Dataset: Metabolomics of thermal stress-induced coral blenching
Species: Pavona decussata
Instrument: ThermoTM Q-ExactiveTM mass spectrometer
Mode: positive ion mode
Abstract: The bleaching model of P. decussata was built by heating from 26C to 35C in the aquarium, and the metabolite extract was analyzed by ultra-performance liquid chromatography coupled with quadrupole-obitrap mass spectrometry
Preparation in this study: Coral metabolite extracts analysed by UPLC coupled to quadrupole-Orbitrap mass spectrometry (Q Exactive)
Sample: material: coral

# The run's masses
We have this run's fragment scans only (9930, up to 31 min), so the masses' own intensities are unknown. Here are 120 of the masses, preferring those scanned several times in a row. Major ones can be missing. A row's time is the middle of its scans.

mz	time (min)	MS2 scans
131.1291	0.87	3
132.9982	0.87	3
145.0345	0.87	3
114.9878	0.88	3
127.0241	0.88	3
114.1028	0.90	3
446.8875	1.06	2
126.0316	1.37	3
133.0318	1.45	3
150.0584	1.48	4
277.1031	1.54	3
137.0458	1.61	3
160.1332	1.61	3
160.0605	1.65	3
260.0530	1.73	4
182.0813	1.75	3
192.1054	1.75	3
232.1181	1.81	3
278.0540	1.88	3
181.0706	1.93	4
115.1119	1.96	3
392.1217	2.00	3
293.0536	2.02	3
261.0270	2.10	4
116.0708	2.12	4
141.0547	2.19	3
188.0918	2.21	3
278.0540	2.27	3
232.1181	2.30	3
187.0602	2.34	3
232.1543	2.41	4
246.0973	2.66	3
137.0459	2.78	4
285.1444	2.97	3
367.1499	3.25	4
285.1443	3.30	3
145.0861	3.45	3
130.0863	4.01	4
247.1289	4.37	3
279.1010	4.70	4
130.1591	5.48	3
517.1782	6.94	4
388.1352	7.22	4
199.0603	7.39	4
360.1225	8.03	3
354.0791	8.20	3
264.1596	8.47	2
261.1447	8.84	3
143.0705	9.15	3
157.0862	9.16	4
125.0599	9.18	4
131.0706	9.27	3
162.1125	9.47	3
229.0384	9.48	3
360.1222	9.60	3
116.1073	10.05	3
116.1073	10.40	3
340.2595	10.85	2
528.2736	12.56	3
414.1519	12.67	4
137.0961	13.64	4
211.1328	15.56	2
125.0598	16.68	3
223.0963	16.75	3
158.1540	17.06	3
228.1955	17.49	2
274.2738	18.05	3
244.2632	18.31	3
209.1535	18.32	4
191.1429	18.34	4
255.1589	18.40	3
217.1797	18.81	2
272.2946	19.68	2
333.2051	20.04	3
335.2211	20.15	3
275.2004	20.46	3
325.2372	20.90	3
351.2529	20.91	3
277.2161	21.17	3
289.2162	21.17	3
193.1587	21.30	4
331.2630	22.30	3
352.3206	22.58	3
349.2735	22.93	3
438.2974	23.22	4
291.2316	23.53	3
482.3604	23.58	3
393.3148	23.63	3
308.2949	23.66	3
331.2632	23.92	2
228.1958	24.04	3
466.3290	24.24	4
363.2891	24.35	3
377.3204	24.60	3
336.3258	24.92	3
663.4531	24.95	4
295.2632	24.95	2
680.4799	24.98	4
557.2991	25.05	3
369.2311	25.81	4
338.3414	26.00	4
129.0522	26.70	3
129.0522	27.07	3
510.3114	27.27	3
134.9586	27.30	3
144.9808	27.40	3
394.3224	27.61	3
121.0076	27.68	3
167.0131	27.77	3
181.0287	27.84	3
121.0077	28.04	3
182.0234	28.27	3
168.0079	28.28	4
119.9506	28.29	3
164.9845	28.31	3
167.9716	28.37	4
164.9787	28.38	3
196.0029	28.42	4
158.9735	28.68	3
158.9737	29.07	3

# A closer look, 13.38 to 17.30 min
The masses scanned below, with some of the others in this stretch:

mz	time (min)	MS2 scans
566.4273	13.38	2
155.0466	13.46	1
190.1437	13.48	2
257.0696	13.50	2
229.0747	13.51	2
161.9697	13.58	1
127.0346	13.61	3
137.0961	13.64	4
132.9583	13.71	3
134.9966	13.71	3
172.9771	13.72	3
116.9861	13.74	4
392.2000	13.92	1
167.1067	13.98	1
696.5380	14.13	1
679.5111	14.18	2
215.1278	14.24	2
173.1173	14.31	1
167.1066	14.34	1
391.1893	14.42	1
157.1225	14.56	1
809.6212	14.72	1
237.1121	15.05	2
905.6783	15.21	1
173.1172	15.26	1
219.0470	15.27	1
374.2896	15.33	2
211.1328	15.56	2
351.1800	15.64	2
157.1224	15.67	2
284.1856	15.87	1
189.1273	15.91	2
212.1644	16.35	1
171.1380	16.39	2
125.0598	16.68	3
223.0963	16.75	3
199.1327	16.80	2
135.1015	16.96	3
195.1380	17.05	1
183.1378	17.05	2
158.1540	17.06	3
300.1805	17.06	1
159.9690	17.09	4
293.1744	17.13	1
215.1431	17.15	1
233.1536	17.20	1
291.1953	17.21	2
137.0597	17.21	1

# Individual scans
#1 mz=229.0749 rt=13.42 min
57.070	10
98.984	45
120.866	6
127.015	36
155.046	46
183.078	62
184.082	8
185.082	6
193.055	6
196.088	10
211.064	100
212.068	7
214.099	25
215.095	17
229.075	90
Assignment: Precursor loses H2O to 211.064. Small ions: 57.070 C4H9+.

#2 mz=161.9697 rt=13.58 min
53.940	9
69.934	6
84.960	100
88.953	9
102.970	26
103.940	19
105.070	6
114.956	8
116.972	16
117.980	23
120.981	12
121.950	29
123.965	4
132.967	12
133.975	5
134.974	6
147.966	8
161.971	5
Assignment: Reads as inorganic or metal-containing ion. Estimated probability 0.80.

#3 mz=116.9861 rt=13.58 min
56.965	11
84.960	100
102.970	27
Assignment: Reads as inorganic or metal-containing ion. Estimated probability 0.80.

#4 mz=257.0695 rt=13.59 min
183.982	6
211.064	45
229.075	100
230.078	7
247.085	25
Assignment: Candidate ion formulas, none certain: C11H14ClN2O3+ 0.20. Precursor loses CO to 229.075, CH2O2 to 211.064.

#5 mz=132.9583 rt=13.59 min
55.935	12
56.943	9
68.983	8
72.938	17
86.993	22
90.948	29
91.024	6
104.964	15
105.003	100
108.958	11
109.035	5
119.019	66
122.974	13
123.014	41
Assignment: Precursor loses CO to 104.964, C2H2O to 90.948, C2H4O2 to 72.938.

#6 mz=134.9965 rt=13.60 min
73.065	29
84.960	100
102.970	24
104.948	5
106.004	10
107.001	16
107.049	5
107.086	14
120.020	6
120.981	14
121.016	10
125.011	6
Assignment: Reads as metal adduct ion. Estimated probability 0.83.

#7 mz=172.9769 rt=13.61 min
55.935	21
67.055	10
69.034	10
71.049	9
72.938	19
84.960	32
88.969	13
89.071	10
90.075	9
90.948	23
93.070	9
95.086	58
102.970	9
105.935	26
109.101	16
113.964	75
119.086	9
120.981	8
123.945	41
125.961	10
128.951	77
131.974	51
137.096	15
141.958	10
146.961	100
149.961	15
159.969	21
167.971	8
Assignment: Reads as inorganic or metal-containing ion. Estimated probability 0.80.

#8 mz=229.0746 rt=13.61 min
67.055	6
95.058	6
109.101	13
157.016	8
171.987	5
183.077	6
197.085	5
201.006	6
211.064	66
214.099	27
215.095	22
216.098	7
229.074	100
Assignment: Precursor loses H2O to 211.064. Small ions: 109.101 C8H13+, 67.055 C5H7+.

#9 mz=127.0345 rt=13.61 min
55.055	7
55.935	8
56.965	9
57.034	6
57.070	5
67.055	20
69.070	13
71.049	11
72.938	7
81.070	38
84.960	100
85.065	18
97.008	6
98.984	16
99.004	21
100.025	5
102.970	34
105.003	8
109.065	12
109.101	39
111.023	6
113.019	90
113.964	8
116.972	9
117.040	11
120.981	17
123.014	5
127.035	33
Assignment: Precursor loses C2H4 to 99.004. Small ions: 67.055 C5H7+.

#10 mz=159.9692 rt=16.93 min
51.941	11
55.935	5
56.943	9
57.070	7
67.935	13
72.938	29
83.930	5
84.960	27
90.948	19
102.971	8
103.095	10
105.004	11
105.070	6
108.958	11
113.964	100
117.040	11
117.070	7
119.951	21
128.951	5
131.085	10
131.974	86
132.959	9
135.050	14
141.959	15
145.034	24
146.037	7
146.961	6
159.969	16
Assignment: Reads as inorganic or metal-containing ion. Estimated probability 0.80.

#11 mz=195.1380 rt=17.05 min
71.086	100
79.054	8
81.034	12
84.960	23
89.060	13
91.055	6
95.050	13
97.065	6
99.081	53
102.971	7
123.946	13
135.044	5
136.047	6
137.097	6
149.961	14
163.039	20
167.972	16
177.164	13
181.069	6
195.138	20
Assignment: The ion is C12H19O2+. Estimated probability 0.99.
Annotated peaks:
  195.138 precursor
  137.097 C9H13O+ (C3H6O lost)
  99.081 C6H11O+ (C6H8O lost)
  97.065 C6H9O+ (C6H10O lost)
  95.050 C6H7O+
  91.055 C7H7+
  81.034 C5H5O+
  79.054 C6H7+
  71.086 C5H11+

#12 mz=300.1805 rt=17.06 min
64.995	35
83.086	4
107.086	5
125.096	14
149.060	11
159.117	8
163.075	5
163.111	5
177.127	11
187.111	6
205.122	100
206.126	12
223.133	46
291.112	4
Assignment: Ion C15H26NO5+, likely [M+NH4]+ of C15H22O5; structure open. Estimated probability 0.98.
Annotated peaks:
  223.133 C13H19O3+ (C2H7NO2 lost)
  205.122 C13H17O2+
  187.111 C13H15O+
  177.127 C12H17O+
  163.111 C11H15O+
  163.075 C10H11O2+
  159.117 C12H15+
  149.060 C9H9O2+
  125.096 C8H13O+
  107.086 C8H11+
  83.086 C6H11+

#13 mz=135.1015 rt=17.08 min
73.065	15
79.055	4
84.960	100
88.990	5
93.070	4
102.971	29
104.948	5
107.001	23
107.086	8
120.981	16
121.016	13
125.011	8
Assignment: The ion is C6H15O3+. Some main peaks are unassigned, so the spectrum may be mixed.

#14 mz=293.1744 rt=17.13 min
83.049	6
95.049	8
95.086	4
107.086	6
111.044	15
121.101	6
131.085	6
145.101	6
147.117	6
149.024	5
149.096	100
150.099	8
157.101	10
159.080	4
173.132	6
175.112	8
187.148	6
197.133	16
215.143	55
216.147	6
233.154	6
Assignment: The ion is C17H25O4+. Estimated probability 0.99.
Annotated peaks:
  233.154 C15H21O2+ (C2H4O2 lost)
  215.143 C15H19O+ (C2H6O3 lost)
  197.133 C15H17+
  187.148 C14H19+
  175.112 C12H15O+
  173.132 C13H17+
  159.080 C11H11O+
  157.101 C12H13+
  149.096 C10H13O+
  149.024 C8H5O3+
  147.117 C11H15+
  145.101 C11H13+
  131.085 C10H11+
  121.101 C9H13+
  111.044 C6H7O2+
  107.086 C8H11+
  95.086 C7H11+
  95.049 C6H7O+
  83.049 C5H7O+

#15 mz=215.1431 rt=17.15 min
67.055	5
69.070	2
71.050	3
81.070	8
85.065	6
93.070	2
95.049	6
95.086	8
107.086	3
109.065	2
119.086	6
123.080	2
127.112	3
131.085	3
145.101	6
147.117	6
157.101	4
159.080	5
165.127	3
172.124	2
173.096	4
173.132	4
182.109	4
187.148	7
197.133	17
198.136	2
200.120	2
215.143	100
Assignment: The ion is C15H19O+. Estimated probability 1.00.
Annotated peaks:
  215.143 precursor
  200.120 C14H16O+•
  197.133 C15H17+ (H2O lost)
  187.148 C14H19+ (CO lost)
  182.109 C14H14+•
  173.132 C13H17+ (C2H2O lost)
  173.096 C12H13O+ (C3H6 lost)
  172.124 C13H16+•
  165.127 C11H17O+ (C4H2 lost)
  159.080 C11H11O+ (C4H8 lost)
  157.101 C12H13+ (C3H6O lost)
  147.117 C11H15+ (C4H4O lost)
  145.101 C11H13+ (C4H6O lost)
  131.085 C10H11+ (C5H8O lost)
  127.112 C8H15O+ (C7H4 lost)
  123.080 C8H11O+ (C7H8 lost)
  119.086 C9H11+ (C6H8O lost)
  109.065 C7H9O+
  107.086 C8H11+
  95.086 C7H11+
  95.049 C6H7O+
  93.070 C7H9+
  85.065 C5H9O+
  81.070 C6H9+
  71.050 C4H7O+
  69.070 C5H9+
  67.055 C5H7+

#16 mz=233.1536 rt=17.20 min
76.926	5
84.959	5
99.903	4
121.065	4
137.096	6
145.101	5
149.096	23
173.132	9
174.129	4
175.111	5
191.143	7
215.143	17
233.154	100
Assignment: The ion is C15H21O2+. Estimated probability 1.00.
Annotated peaks:
  233.154 precursor
  215.143 C15H19O+ (H2O lost)
  191.143 C13H19O+ (C2H2O lost)
  175.111 C12H15O+ (C3H6O lost)
  173.132 C13H17+ (C2H4O2 lost)
  149.096 C10H13O+ (C5H8O lost)
  145.101 C11H13+ (C4H8O2 lost)
  137.096 C9H13O+ (C6H8O lost)
  121.065 C8H9O+

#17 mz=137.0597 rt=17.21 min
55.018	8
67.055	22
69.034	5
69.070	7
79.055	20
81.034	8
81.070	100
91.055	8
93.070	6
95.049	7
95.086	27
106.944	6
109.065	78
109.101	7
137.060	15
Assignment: The ion is C8H9O2+. Estimated probability 1.00.
Annotated peaks:
  137.060 precursor
  109.065 C7H9O+ (CO lost)
  95.049 C6H7O+ (C2H2O lost)
  93.070 C7H9+ (CO2 lost)
  91.055 C7H7+ (CH2O2 lost)
  81.070 C6H9+ (C2O2 lost)
  81.034 C5H5O+ (C3H4O lost)
  79.055 C6H7+ (C2H2O2 lost)
  69.034 C4H5O+ (C4H4O lost)
  67.055 C5H7+ (C3H2O2 lost)
  55.018 C3H3O+ (C5H6O lost)

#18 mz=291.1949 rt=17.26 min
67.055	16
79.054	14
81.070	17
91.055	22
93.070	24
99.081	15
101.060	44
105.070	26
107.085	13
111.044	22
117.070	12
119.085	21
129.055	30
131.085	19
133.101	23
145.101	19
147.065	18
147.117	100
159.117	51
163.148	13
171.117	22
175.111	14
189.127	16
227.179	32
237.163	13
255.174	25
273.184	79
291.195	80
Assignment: The ion is C18H27O3+. Estimated probability 1.00.
Annotated peaks:
  291.195 precursor
  227.179 C17H23+ (CH2O2 + H2O lost)
  189.127 C13H17O+
  175.111 C12H15O+
  171.117 C13H15+
  163.148 C12H19+
  159.117 C12H15+
  147.117 C11H15+
  145.101 C11H13+
  133.101 C10H13+
  131.085 C10H11+
  129.055 C6H9O3+
  119.085 C9H11+
  117.070 C9H9+
  111.044 C6H7O2+
  107.085 C8H11+
  105.070 C8H9+
  101.060 C5H9O2+
  99.081 C6H11O+
  93.070 C7H9+
  91.055 C7H7+
  81.070 C6H9+
  79.054 C6H7+
  67.055 C5H7+

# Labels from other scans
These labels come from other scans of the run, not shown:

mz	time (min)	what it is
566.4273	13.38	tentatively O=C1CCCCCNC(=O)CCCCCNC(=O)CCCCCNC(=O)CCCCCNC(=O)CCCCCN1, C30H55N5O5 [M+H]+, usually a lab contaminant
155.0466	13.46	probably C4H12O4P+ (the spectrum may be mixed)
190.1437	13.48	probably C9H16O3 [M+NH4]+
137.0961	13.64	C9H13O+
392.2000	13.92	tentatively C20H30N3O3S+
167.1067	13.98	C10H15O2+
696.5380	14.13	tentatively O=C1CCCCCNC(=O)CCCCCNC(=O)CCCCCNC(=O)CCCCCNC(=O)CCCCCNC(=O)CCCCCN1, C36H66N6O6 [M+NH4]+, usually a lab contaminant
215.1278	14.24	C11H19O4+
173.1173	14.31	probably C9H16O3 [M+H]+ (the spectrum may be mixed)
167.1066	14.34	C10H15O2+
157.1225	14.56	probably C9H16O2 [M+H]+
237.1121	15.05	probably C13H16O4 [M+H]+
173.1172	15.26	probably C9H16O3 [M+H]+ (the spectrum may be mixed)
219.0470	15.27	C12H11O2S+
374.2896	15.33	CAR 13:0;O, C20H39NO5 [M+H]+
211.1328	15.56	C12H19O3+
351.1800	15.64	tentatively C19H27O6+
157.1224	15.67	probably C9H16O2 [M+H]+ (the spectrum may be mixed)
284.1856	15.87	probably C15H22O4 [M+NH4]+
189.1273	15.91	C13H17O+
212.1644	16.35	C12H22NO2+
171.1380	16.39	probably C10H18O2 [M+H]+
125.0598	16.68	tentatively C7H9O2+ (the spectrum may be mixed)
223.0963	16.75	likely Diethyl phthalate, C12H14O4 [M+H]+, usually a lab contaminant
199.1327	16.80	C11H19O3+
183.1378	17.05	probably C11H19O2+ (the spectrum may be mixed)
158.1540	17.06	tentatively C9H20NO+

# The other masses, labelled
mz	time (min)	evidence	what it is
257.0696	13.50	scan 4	unlabelled
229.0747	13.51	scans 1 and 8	unlabelled
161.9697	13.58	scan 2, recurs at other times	probably an inorganic or metal-containing ion (perhaps background, or a peak's tail)
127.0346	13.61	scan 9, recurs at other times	unlabelled (perhaps background, or a peak's tail)
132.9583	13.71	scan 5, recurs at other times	unlabelled (perhaps background, or a peak's tail)
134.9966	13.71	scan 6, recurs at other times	probably a metal adduct ion (perhaps background, or a peak's tail)
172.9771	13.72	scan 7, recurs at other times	probably an inorganic or metal-containing ion (perhaps background, or a peak's tail)
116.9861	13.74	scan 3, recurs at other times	probably an inorganic or metal-containing ion (perhaps background, or a peak's tail)
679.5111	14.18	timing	probably [M+H]+ of the molecule that gives 696.5380 (C36H66N6O6), usually a lab contaminant
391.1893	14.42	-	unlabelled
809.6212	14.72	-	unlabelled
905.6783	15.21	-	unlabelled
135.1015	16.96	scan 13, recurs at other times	probably C6H15O3+ (the spectrum may be mixed) (perhaps background, or a peak's tail)
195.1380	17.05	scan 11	C12H19O2+
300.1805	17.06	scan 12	probably C15H22O5 [M+NH4]+
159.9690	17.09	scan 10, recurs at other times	probably an inorganic or metal-containing ion (perhaps background, or a peak's tail)
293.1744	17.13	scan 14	C17H25O4+
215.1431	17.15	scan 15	C15H19O+
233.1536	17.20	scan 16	C15H21O2+
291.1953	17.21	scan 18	C18H27O3+
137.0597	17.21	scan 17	C8H9O2+

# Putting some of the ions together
- At 14.13 min, 2 masses probably come from one molecule, tentatively O=C1CCCCCNC(=O)CCCCCNC(=O)CCCCCNC(=O)CCCCCNC(=O)CCCCCNC(=O)CCCCCN1 (C36H66N6O6), usually a lab contaminant: 696.5380 [M+NH4]+ and 679.5111 [M+H]+.